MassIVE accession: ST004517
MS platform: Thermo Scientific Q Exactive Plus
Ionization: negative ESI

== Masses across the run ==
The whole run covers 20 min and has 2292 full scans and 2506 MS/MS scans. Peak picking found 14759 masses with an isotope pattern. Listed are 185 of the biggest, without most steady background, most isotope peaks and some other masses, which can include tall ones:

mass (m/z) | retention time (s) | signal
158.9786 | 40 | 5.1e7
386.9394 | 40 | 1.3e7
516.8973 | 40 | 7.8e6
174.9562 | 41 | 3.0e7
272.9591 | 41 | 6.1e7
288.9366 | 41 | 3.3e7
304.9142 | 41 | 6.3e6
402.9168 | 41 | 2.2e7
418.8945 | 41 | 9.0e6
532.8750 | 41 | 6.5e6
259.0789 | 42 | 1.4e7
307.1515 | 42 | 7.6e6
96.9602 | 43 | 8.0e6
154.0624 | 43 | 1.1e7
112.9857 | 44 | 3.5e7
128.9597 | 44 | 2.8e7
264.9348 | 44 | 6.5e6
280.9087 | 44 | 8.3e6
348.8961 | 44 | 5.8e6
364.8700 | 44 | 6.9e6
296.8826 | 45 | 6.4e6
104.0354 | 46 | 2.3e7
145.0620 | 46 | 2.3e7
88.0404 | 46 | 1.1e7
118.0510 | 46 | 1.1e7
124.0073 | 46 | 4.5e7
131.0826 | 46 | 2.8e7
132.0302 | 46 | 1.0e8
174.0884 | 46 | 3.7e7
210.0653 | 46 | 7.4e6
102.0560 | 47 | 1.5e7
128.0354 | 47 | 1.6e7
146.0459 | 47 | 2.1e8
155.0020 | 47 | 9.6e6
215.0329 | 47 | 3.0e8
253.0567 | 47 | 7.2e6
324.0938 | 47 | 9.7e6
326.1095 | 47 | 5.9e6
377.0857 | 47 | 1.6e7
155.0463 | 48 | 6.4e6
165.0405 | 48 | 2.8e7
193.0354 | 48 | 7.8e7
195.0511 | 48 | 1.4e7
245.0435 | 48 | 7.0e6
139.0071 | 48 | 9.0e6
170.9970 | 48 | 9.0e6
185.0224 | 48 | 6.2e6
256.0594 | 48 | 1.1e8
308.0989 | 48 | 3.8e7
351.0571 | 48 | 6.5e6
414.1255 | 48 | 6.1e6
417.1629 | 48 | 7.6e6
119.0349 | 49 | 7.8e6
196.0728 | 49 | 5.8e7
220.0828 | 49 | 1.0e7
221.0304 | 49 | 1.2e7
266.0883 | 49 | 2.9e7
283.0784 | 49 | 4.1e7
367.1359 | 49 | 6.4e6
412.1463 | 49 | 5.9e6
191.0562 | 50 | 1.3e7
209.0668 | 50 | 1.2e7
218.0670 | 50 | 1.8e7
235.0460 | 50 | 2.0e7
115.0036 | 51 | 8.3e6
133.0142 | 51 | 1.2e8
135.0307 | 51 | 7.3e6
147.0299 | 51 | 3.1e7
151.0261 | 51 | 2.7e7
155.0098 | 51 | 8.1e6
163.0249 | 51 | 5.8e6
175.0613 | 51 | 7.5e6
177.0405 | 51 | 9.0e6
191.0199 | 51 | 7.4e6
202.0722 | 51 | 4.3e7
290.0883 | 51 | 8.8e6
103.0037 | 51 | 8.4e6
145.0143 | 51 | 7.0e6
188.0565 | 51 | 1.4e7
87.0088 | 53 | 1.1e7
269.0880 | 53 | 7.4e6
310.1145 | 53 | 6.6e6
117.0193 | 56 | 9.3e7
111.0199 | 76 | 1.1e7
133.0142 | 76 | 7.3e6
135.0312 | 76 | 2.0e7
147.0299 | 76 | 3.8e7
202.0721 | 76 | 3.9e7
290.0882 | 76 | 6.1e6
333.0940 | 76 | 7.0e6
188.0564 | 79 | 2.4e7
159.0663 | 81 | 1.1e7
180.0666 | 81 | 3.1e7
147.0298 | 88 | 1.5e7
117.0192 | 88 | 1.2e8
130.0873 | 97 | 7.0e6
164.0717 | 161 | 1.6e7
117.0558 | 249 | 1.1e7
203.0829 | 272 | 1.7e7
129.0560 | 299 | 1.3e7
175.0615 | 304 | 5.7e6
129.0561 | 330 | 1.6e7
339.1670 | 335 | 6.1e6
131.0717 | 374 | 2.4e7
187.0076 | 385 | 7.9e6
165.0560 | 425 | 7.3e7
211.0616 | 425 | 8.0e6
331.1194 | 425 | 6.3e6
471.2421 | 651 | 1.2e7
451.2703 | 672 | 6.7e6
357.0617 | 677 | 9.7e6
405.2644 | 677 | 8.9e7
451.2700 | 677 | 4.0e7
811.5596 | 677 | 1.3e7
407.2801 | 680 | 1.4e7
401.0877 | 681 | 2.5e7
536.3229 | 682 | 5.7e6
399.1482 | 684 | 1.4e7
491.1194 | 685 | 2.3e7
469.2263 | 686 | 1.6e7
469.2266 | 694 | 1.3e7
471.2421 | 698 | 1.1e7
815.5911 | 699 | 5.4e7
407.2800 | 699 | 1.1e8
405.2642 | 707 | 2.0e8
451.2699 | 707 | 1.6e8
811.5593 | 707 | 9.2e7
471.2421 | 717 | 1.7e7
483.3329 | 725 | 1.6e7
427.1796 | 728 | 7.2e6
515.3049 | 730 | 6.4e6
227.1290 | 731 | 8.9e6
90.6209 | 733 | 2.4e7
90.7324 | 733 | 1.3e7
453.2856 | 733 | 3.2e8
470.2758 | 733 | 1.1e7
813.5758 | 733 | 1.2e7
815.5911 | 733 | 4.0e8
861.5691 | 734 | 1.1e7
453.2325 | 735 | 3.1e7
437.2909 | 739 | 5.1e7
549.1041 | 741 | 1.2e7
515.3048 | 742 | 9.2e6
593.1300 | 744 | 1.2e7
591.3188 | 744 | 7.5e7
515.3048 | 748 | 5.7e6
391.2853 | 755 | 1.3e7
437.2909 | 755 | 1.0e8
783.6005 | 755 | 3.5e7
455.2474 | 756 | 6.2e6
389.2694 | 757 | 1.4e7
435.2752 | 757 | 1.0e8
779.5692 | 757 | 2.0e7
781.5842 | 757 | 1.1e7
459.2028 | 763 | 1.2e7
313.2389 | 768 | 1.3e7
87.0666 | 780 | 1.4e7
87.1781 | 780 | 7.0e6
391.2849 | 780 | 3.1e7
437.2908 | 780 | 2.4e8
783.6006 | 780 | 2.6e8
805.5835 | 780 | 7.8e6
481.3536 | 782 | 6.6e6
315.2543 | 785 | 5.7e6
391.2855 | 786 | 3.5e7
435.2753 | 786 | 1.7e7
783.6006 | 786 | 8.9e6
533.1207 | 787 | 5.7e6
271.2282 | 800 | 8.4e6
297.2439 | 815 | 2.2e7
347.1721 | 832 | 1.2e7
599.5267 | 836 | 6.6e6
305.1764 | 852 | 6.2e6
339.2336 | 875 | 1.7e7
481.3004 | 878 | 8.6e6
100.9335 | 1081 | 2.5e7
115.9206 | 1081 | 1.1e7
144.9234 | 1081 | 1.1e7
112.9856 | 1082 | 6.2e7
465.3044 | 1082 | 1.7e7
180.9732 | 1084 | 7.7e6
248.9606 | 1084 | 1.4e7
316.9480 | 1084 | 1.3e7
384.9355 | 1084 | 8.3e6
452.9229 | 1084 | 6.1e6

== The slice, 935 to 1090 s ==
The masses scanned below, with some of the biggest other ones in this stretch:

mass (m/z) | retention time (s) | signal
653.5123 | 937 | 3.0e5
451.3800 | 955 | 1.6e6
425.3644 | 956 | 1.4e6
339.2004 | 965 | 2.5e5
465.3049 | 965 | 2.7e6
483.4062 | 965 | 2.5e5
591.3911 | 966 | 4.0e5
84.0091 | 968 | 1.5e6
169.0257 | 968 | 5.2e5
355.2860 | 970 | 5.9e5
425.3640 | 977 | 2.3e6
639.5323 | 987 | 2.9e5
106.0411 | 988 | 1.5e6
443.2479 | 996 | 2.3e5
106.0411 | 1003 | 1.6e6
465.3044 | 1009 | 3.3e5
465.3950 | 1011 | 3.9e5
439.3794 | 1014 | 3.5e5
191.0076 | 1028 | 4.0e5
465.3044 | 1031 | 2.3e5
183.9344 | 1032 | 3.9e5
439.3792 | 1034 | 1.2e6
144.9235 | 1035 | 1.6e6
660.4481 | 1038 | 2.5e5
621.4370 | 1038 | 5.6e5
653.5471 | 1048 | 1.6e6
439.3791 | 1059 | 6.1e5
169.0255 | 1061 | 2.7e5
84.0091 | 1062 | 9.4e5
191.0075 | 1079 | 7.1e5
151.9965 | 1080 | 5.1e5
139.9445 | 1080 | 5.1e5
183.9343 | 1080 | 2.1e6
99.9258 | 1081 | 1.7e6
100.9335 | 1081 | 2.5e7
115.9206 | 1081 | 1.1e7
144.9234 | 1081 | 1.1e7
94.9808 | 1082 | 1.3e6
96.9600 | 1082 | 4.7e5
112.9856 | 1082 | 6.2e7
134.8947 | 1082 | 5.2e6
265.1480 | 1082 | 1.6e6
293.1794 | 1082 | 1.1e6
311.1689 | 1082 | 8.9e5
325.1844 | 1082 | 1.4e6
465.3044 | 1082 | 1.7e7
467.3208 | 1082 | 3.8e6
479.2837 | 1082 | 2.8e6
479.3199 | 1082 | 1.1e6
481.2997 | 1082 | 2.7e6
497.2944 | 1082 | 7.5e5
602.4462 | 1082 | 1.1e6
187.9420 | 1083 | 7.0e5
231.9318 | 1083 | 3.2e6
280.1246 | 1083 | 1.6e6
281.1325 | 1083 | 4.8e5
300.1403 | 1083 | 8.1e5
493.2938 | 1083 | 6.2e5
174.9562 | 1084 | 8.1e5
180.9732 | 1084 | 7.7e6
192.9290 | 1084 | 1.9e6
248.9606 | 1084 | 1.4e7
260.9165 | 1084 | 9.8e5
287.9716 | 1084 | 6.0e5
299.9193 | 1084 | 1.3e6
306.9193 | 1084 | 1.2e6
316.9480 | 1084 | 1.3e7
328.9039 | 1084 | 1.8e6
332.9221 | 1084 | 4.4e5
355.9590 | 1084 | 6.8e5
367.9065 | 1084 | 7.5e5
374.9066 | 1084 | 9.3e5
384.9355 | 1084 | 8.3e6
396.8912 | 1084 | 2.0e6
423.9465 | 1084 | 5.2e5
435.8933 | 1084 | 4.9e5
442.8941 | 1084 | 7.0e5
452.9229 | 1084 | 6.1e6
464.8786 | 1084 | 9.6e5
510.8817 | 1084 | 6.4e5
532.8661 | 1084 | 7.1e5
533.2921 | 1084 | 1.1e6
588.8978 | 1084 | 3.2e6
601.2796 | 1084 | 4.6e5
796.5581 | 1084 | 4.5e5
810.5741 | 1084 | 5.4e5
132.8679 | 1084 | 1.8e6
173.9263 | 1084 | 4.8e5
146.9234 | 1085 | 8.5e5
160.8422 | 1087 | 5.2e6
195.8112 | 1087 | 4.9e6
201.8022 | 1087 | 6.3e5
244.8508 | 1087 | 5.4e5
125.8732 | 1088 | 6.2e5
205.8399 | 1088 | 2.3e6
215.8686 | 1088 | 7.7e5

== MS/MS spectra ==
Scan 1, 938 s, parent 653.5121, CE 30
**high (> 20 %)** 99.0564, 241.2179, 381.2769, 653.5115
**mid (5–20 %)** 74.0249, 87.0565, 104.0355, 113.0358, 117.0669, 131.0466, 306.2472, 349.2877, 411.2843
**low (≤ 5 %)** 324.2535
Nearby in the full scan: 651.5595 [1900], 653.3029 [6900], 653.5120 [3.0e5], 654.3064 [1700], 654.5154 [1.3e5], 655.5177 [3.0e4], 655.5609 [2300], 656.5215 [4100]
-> Likely formula C37H70N2O7 ([M-H]-, ion C37H69N2O7-). Likely class: Carboxylic acids and derivatives.
Candidates for C37H70N2O7 [M-H]-, with the chance of each:
CC(C)CCCCCCCCCCCC(=O)OC(CCCCCCCCCCCC(C)C)CC(=O)NCC(=O)NC(CO)C(=O)O (0.48)
CCCC(C)CCCCCCCCCC(CC(=O)NCC(=O)NC(CO)C(=O)O)OC(=O)CCCCCCCCCCCC(C)C (0.09)
NAGlySer 15:0/17:0, CCCCCCCCCCCCCCC(=O)OC(CCCCCCCC)CCCCCCCC(=O)NCC(=O)NC(CO)C(=O)O (0.08)
something else (0.35)
Peak formulas, by exact mass:
653.5115 = C37H69N2O7- precursor
411.2843 = C22H39N2O5-
381.2769 = C21H37N2O4-
349.2877 = C21H37N2O2-
324.2535 = C19H34NO3-
241.2179 = C15H29O2-
131.0466 = C4H7N2O3-
117.0669 = C4H9N2O2-
113.0358 = C4H5N2O2-
104.0355 = C3H6NO3-
99.0564 = C4H7N2O-
87.0565 = C3H7N2O-
74.0249 = C2H4NO2-

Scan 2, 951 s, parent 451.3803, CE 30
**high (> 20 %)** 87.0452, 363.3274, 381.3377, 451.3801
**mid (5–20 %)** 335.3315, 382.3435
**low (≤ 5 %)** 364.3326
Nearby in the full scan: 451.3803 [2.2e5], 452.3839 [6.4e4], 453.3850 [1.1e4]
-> The ion is C28H51O4-.
Peak formulas, by exact mass:
451.3801 = C28H51O4- precursor
381.3377 = C24H45O3- (C4H6O lost)
363.3274 = C24H43O2- (C4H8O2 lost)
335.3315 = C23H43O-
87.0452 = C4H7O2-

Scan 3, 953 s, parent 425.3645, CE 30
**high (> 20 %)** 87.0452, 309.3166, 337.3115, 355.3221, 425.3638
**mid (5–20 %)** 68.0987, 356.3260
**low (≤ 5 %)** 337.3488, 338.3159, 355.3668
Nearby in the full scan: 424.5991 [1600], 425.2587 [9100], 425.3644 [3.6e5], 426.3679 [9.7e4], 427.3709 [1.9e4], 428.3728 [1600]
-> The ion is C26H49O4-. Likely class: Fatty Acyls.
Peak formulas, by exact mass:
425.3638 = C26H49O4- precursor
355.3221 = C22H43O3- (C4H6O lost)
337.3488 = C23H45O- (C3H4O3 lost)
337.3115 = C22H41O2- (C4H8O2 lost)
309.3166 = C21H41O-
87.0452 = C4H7O2-

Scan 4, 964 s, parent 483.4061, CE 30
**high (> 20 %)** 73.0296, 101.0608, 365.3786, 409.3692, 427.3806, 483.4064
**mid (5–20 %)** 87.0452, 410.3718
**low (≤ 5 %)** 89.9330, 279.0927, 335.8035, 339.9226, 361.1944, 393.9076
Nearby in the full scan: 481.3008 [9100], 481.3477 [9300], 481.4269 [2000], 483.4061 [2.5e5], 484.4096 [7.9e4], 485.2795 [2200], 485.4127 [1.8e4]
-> The ion is C29H55O5-.
Peak formulas, by exact mass:
483.4064 = C29H55O5- precursor
427.3806 = C26H51O4- (C3H4O lost)
409.3692 = C26H49O3- (C3H6O2 lost)
365.3786 = C25H49O-
101.0608 = C5H9O2-
87.0452 = C4H7O2-
73.0296 = C3H5O2-

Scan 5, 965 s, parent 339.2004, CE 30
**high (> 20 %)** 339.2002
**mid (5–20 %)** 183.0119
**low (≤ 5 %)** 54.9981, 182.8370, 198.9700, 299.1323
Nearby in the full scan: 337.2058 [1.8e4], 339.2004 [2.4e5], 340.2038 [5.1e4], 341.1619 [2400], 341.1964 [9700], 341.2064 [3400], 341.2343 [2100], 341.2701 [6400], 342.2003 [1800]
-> Tentative composition C19H31O3S-.
Peak formulas, by exact mass:
339.2002 = C19H31O3S- precursor
183.0119 = C8H7O3S-

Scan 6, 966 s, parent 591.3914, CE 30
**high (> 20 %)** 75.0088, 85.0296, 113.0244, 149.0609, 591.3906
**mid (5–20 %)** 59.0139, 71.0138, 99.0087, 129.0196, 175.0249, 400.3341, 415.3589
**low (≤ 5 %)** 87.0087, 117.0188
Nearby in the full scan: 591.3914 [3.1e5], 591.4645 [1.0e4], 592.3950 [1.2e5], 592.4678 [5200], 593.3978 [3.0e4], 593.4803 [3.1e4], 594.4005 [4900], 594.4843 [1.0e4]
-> Likely formula C34H56O8 ([M-H]-, ion C34H55O8-). Likely class: Prenol lipids.
Candidates for C34H56O8 [M-H]-, with the chance of each:
Cc1c(OC2OC(C(=O)O)C(O)C(O)C2O)cc2c(c1C)OC(C)(CCCC(C)CCCC(C)CCCC(C)C)CC2 (in silico) (0.15)
something else (0.85)
Peak formulas, by exact mass:
591.3906 = C34H55O8- precursor
415.3589 = C28H47O2-
400.3341 = C27H44O2-•
175.0249 = C6H7O6-
149.0609 = C9H9O2-
129.0196 = C5H5O4-
117.0188 = C4H5O4-
113.0244 = C5H5O3-
99.0087 = C4H3O3-
87.0087 = C3H3O3-
85.0296 = C4H5O2-
75.0088 = C2H3O3-
71.0138 = C3H3O2-
59.0139 = C2H3O2-

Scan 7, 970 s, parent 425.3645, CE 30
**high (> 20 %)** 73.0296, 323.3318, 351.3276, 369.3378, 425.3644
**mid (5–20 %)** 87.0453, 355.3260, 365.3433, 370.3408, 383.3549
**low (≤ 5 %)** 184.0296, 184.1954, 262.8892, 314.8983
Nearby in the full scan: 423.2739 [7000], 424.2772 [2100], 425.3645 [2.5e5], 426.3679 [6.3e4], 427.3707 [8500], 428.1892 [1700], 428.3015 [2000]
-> The ion is C26H49O4-.
Peak formulas, by exact mass:
425.3644 = C26H49O4- precursor
383.3549 = C24H47O3- (C2H2O lost)
369.3378 = C23H45O3- (C3H4O lost)
365.3433 = C24H45O2- (C2H4O2 lost)
351.3276 = C23H43O2- (C3H6O2 lost)
323.3318 = C22H43O-
87.0453 = C4H7O2-
73.0296 = C3H5O2-

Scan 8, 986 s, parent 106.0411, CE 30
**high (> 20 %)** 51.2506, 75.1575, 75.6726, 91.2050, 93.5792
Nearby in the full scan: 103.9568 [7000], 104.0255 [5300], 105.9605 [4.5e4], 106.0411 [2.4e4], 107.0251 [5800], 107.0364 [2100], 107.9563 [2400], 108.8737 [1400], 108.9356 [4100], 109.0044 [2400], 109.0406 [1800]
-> Tentative composition C5H4N3-. A better scan would help confirm this. Much of the strong signal is not assigned to this ion. The spectrum may be mixed.

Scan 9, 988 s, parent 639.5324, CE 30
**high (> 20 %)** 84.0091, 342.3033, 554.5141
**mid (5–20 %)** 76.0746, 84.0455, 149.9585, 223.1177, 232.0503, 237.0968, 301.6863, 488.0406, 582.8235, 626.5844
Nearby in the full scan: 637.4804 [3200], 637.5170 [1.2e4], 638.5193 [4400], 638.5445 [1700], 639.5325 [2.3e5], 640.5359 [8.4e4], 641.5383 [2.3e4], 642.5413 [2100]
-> Unknown.

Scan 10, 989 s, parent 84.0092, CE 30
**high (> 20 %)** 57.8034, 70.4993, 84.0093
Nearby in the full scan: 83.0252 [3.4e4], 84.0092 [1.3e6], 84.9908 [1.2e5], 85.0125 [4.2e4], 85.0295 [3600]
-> Tentative composition C3H2NO2-. A better scan would help confirm this.

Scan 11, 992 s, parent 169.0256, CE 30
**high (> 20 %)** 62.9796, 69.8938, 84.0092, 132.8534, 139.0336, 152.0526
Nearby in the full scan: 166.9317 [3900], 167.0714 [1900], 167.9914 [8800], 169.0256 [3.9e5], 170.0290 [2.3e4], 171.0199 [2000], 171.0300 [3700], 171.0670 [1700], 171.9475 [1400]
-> Tentative composition C6H5N2O4-. Much of the strong signal is not assigned to this ion.

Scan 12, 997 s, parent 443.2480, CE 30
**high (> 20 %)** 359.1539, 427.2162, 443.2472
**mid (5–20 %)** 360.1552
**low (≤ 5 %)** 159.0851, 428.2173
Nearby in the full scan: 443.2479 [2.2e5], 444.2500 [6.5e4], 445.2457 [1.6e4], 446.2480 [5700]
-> Tentative formulas, best first: C23H39O6S-, score 0.82; C19H39O11-, score 0.13. Top candidate: [M-H]- of C23H40O6S. Under C23H39O6S-: assigned product ions: 427.2162 C22H35O6S-, 359.1539 C17H27O6S-.

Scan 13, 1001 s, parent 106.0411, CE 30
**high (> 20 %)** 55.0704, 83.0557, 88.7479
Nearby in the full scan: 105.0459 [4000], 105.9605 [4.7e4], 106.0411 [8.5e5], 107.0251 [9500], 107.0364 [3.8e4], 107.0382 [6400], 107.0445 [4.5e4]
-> Tentative composition C5H4N3-. A better scan would help confirm this. Much of the strong signal is not assigned to this ion.

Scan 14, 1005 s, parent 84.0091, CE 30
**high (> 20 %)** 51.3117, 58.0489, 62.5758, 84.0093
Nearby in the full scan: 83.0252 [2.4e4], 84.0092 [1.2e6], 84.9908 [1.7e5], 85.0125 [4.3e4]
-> Tentative composition C3H2NO2-. Possibly formed in the source. Much of the strong signal is not assigned to this ion.

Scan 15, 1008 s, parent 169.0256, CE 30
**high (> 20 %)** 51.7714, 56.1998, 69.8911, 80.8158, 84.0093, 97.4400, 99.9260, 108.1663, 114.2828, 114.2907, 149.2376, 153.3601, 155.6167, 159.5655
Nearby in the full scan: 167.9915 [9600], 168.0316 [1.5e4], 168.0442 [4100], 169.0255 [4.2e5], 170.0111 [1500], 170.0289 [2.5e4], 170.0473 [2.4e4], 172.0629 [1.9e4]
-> Tentative composition C6H5N2O4-. Much of the strong signal is not assigned to this ion.

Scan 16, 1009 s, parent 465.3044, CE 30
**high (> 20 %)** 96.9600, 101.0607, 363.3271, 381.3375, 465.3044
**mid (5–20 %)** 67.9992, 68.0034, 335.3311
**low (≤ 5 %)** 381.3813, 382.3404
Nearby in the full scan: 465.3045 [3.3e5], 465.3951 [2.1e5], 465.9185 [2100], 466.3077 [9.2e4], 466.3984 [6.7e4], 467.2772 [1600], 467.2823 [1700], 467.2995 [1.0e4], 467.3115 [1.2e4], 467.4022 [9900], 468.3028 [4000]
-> [M-H]- of C27H46O4S; probably cholesterol sulfate, CC(C)CCCC(C)C1CCC2C3CC=C4CC(OS(=O)(=O)O)CCC4(C)C3CCC12C or a near isomer.
Candidates for C27H46O4S [M-H]-, with the chance of each:
cholesterol sulfate, CC(C)CCCC(C)C1CCC2C3CC=C4CC(OS(=O)(=O)O)CCC4(C)C3CCC12C (0.44)
CC(CCC(C)(C)C)C1CCC2C3CC=C4CC(OS(=O)(=O)O)CCC4(C)C3CCC12C (0.04)
something else (0.52)
Peak formulas, by exact mass:
465.3044 = C27H45O4S- precursor
363.3271 = C24H43O2-
335.3311 = C23H43O-
101.0607 = C5H9O2-
96.9600 = HO4S-

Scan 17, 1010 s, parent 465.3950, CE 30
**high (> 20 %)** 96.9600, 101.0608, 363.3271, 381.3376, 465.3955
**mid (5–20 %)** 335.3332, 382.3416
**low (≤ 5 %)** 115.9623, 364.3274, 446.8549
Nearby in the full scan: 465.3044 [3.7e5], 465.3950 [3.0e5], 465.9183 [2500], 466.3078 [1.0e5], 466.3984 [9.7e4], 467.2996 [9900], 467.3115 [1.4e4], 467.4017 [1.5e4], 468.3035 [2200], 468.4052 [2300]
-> The ion is C29H53O4-. The spectrum may be mixed.
Peak formulas, by exact mass:
465.3955 = C29H53O4- precursor
381.3376 = C24H45O3- (C5H8O lost)
363.3271 = C24H43O2-
335.3332 = C23H43O-
101.0608 = C5H9O2-

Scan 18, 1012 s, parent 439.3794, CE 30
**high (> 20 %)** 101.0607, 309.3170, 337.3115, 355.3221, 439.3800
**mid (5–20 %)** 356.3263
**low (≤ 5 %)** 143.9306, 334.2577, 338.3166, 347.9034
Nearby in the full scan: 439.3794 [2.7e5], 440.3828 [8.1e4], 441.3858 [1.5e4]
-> The ion is C27H51O4-. Likely class: Fatty Acyls.
Peak formulas, by exact mass:
439.3800 = C27H51O4- precursor
355.3221 = C22H43O3- (C5H8O lost)
337.3115 = C22H41O2-
309.3170 = C21H41O-
101.0607 = C5H9O2-

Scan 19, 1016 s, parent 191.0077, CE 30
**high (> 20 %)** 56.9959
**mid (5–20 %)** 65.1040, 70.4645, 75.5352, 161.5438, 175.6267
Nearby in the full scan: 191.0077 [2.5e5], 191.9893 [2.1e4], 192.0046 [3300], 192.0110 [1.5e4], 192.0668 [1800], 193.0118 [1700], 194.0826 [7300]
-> The ion is C6H4N2NaO4-. Another ion of the same compound would help confirm this.

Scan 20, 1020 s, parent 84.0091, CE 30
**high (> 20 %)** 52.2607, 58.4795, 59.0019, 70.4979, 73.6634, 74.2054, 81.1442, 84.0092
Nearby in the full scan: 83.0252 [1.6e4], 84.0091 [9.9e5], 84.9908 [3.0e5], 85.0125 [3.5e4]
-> Tentative composition C3H2NO2-. A better scan would help confirm this. Much of the strong signal is not assigned to this ion.

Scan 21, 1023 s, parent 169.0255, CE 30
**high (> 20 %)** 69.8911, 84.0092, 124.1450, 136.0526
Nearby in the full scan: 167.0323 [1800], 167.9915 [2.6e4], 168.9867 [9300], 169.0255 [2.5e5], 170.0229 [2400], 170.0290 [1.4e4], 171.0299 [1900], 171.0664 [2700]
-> Tentative composition C6H5N2O4-. Much of the strong signal is not assigned to this ion.

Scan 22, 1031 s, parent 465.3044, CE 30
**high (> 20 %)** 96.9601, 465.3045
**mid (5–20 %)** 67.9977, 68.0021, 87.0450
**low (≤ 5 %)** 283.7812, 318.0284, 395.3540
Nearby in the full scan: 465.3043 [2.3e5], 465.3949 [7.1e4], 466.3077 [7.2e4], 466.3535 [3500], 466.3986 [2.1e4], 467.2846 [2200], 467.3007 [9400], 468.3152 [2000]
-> Likely formula C27H46O4S ([M-H]-, ion C27H45O4S-). A better scan would help confirm this.
Candidates for C27H46O4S [M-H]-, with the chance of each:
cholesterol sulfate, CC(C)CCCC(C)C1CCC2C3CC=C4CC(OS(=O)(=O)O)CCC4(C)C3CCC12C (0.37)
CC(CCC(C)(C)C)C1CCC2C3CC=C4CC(OS(=O)(=O)O)CCC4(C)C3CCC12C (0.09)
CC(C)CCCC(C)C1CC2C3CC=C4CC(OS(=O)(=O)O)CCC4(C)C3CCC2(C)C1 (0.07)
CCCCCCCCC1CCC2C3CC=C4CC(OS(=O)(=O)O)CCC4(C)C3CCC12C (0.03)
5a-cholest-7-en-3b-ol sulfate, CC(C)CCCC(C)C1CCC2C3=CCC4CC(OS(=O)(=O)O)CCC4(C)C3CCC21C (0.03)
something else (0.41)
Peak formulas, by exact mass:
465.3045 = C27H45O4S- precursor
96.9601 = HO4S-
87.0450 = C4H7O2-

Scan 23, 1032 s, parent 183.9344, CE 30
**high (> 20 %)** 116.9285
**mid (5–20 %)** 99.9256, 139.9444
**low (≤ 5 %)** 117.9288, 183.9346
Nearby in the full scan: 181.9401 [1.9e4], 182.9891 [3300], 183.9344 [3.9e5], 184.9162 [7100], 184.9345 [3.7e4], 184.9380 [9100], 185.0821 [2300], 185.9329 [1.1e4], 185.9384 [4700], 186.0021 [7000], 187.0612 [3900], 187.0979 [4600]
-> Reads as inorganic or metal-containing ion.

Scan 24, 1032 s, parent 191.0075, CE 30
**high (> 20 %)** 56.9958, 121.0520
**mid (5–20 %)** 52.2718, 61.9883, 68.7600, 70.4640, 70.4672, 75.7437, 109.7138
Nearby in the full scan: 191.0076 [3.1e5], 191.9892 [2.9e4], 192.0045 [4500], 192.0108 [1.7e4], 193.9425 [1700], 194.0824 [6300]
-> The ion is C6H4N2NaO4-. Another ion of the same compound would help confirm this.

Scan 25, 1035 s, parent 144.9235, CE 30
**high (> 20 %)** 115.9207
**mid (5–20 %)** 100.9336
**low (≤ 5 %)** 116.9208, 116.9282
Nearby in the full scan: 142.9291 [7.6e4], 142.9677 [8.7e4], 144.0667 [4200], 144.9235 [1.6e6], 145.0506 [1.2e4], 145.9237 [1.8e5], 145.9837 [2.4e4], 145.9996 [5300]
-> Reads as inorganic or metal-containing ion.

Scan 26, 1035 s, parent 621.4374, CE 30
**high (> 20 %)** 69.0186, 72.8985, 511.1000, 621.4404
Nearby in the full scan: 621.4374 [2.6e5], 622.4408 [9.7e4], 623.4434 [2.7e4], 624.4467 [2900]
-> Tentative composition C36H61O8-. Much of the strong signal is not assigned to this ion.

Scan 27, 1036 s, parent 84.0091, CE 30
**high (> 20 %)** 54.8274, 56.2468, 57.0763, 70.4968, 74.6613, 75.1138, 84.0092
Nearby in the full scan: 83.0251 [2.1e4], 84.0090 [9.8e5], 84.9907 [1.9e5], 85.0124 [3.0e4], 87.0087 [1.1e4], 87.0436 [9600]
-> Tentative composition C3H2NO2-. Possibly formed in the source. Much of the strong signal is not assigned to this ion.

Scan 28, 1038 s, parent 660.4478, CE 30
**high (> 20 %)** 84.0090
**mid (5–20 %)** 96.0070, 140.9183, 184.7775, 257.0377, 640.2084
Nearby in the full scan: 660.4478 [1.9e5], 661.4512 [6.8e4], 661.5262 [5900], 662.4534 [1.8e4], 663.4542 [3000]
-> Tentative formulas, best first: C31H67NO11P-, score 0.37.

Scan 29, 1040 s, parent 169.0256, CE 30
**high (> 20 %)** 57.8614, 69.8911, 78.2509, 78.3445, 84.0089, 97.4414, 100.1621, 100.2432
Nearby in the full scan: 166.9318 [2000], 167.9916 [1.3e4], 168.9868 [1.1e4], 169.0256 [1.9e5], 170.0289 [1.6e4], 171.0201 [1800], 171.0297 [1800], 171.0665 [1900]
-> The ion is C6H5N2O4-. Much of the strong signal is not assigned to this ion.

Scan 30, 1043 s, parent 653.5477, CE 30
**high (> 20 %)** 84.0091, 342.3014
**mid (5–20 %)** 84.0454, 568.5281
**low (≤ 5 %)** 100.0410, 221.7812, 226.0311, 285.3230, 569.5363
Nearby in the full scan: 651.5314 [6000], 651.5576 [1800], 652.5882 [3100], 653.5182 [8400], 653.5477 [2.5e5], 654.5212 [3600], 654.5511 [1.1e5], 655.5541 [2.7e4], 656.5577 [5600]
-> Tentative formulas, best first: C38H73N2O6-, score 0.66. Under C38H73N2O6-: peaks explained: 568.5281 C35H70NO4-, 342.3014 C20H40NO3-, 100.0410 C4H6NO2-, 84.0454 C4H6NO-, 84.0091 C3H2NO2-.

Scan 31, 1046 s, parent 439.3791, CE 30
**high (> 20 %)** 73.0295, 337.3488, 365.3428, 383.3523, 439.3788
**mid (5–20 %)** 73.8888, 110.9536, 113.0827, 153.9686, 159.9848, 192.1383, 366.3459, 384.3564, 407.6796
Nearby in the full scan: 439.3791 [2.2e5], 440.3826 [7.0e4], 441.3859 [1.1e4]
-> [M-H]- of C27H52O4; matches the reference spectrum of CCCCCCCCCCCCCCCCCCCCCCC(OC(=O)CC)C(=O)O. Ambiguous: FAHFA with 2 chains, 27:0 in total fits too.
Peak formulas, by exact mass:
439.3788 = C27H51O4- precursor
383.3523 = C24H47O3- (C3H4O lost)
365.3428 = C24H45O2- (C3H6O2 lost)
337.3488 = C23H45O-
73.0295 = C3H5O2-

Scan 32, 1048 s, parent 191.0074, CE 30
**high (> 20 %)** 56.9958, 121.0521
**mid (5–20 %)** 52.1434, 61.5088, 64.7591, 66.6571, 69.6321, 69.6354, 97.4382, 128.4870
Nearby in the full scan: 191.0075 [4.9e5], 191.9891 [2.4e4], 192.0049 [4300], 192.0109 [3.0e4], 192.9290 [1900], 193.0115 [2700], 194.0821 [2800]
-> Tentative composition C6H4N2NaO4-. Another ion of the same compound would help confirm this.

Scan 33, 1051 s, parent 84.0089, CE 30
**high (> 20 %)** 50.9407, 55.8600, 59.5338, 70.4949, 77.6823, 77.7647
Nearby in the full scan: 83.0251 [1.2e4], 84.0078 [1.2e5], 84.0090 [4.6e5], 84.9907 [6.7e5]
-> The ion is C3H2NO2-. Possibly formed in the source. Much of the strong signal is not assigned to this ion.

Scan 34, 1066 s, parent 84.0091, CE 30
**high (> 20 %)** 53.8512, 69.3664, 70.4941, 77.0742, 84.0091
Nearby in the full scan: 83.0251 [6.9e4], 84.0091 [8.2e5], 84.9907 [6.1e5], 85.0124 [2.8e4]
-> The ion is C3H2NO2-. Possibly formed in the source. Much of the strong signal is not assigned to this ion.

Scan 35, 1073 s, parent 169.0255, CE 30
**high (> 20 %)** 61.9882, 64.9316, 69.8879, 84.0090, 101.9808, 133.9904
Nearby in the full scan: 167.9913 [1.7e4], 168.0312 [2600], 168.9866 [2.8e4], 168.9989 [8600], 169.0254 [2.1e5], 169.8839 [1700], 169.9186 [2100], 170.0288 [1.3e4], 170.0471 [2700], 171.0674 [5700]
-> Tentative composition C6H5N2O4-.

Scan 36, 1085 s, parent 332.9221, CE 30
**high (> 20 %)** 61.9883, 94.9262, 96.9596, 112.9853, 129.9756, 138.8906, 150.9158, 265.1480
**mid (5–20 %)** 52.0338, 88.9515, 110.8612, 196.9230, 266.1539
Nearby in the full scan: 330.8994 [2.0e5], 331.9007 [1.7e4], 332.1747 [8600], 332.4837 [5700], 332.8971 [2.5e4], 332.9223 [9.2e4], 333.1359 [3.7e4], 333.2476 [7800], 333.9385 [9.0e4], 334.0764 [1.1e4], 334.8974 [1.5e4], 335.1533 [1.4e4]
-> Reads as inorganic or metal-containing ion.

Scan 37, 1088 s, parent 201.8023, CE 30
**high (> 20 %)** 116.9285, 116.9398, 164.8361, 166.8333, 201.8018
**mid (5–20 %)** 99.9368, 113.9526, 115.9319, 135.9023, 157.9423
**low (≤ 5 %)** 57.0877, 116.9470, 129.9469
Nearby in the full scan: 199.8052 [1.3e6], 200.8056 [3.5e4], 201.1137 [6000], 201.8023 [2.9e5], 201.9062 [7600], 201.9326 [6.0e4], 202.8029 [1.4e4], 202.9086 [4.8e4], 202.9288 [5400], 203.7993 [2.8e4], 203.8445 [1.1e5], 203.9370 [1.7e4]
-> Reads as inorganic or metal-containing ion.

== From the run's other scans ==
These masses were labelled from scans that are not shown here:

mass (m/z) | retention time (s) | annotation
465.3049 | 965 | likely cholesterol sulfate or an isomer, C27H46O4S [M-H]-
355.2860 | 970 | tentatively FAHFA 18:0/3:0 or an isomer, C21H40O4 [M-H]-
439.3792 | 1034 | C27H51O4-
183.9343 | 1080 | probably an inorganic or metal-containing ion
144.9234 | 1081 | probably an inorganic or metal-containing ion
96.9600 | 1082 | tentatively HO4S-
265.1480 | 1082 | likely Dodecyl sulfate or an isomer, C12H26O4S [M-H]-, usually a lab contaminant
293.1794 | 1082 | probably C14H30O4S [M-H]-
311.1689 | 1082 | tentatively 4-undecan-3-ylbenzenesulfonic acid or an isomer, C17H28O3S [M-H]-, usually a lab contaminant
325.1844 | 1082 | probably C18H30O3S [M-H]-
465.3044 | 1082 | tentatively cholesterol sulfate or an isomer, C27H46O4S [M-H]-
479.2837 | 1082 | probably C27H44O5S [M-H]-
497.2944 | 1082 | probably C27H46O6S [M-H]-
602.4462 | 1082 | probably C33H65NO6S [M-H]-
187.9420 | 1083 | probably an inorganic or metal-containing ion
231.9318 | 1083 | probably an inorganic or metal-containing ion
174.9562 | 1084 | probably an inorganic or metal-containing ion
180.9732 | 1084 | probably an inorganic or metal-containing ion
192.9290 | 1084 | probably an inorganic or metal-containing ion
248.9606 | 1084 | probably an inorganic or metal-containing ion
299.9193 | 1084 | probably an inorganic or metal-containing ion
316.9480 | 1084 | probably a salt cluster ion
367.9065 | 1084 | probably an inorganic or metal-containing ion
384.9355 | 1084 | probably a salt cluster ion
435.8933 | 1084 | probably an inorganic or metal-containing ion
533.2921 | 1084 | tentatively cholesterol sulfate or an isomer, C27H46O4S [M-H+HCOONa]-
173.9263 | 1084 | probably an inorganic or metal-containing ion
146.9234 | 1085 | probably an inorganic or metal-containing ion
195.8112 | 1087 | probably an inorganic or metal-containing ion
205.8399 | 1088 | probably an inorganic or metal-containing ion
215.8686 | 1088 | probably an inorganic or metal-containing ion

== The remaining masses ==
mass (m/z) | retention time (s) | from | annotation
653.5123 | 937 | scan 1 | probably C37H70N2O7 [M-H]-
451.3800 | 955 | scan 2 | C28H51O4-
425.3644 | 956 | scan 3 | C26H49O4-
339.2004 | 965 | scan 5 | tentatively C19H31O3S-
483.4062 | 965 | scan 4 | C29H55O5-
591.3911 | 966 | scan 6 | probably C34H56O8 [M-H]-
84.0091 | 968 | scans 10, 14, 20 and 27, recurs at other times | tentatively C3H2NO2- (perhaps background, or a peak's tail)
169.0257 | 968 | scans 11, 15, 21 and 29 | tentatively C6H5N2O4- (the spectrum may be mixed)
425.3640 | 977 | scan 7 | C26H49O4-
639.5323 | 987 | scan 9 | not assigned
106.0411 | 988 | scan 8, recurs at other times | tentatively C5H4N3- (the spectrum may be mixed) (perhaps background, or a peak's tail)
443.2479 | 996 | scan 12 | not assigned
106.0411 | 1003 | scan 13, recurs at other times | tentatively C5H4N3- (the spectrum may be mixed) (perhaps background, or a peak's tail)
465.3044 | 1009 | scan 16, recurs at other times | likely cholesterol sulfate or an isomer, C27H46O4S [M-H]- (perhaps background, or a peak's tail)
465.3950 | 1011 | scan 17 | C29H53O4- (the spectrum may be mixed)
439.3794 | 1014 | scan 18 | C27H51O4-
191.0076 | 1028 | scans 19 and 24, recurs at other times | probably C6H4N2NaO4- (perhaps background, or a peak's tail)
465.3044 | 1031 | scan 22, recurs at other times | probably C27H46O4S [M-H]- (perhaps background, or a peak's tail)
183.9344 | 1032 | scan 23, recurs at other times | probably an inorganic or metal-containing ion (perhaps background, or a peak's tail)
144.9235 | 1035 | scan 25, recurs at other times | probably an inorganic or metal-containing ion (perhaps background, or a peak's tail)
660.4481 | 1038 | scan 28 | not assigned
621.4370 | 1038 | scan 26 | tentatively C36H61O8- (the spectrum may be mixed)
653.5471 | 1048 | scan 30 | not assigned
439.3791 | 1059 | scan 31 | putatively CCCCCCCCCCCCCCCCCCCCCCC(OC(=O)CC)C(=O)O or an isomer, C27H52O4 [M-H]-
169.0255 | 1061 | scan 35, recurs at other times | tentatively C6H5N2O4- (perhaps background, or a peak's tail)
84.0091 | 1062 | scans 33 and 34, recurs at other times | probably C3H2NO2- (the spectrum may be mixed) (perhaps background, or a peak's tail)
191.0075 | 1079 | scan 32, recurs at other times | tentatively C6H4N2NaO4- (perhaps background, or a peak's tail)
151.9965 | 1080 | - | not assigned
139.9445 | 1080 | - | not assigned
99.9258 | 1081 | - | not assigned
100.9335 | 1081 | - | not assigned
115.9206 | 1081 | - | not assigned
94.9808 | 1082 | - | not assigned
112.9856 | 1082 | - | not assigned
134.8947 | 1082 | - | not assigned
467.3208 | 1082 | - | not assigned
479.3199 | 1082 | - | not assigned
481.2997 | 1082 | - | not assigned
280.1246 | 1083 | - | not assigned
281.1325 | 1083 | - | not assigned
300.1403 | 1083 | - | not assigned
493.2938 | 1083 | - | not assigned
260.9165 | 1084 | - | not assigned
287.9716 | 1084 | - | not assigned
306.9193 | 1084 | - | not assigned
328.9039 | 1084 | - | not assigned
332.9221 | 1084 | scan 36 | probably an inorganic or metal-containing ion
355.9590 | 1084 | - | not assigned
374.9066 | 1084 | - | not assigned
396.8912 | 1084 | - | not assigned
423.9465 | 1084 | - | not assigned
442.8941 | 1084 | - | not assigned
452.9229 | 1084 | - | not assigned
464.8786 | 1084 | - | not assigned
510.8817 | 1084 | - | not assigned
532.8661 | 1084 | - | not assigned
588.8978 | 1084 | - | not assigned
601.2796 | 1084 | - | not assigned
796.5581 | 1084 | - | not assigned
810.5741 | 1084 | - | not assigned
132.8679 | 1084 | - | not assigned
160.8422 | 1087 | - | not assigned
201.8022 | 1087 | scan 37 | probably an inorganic or metal-containing ion
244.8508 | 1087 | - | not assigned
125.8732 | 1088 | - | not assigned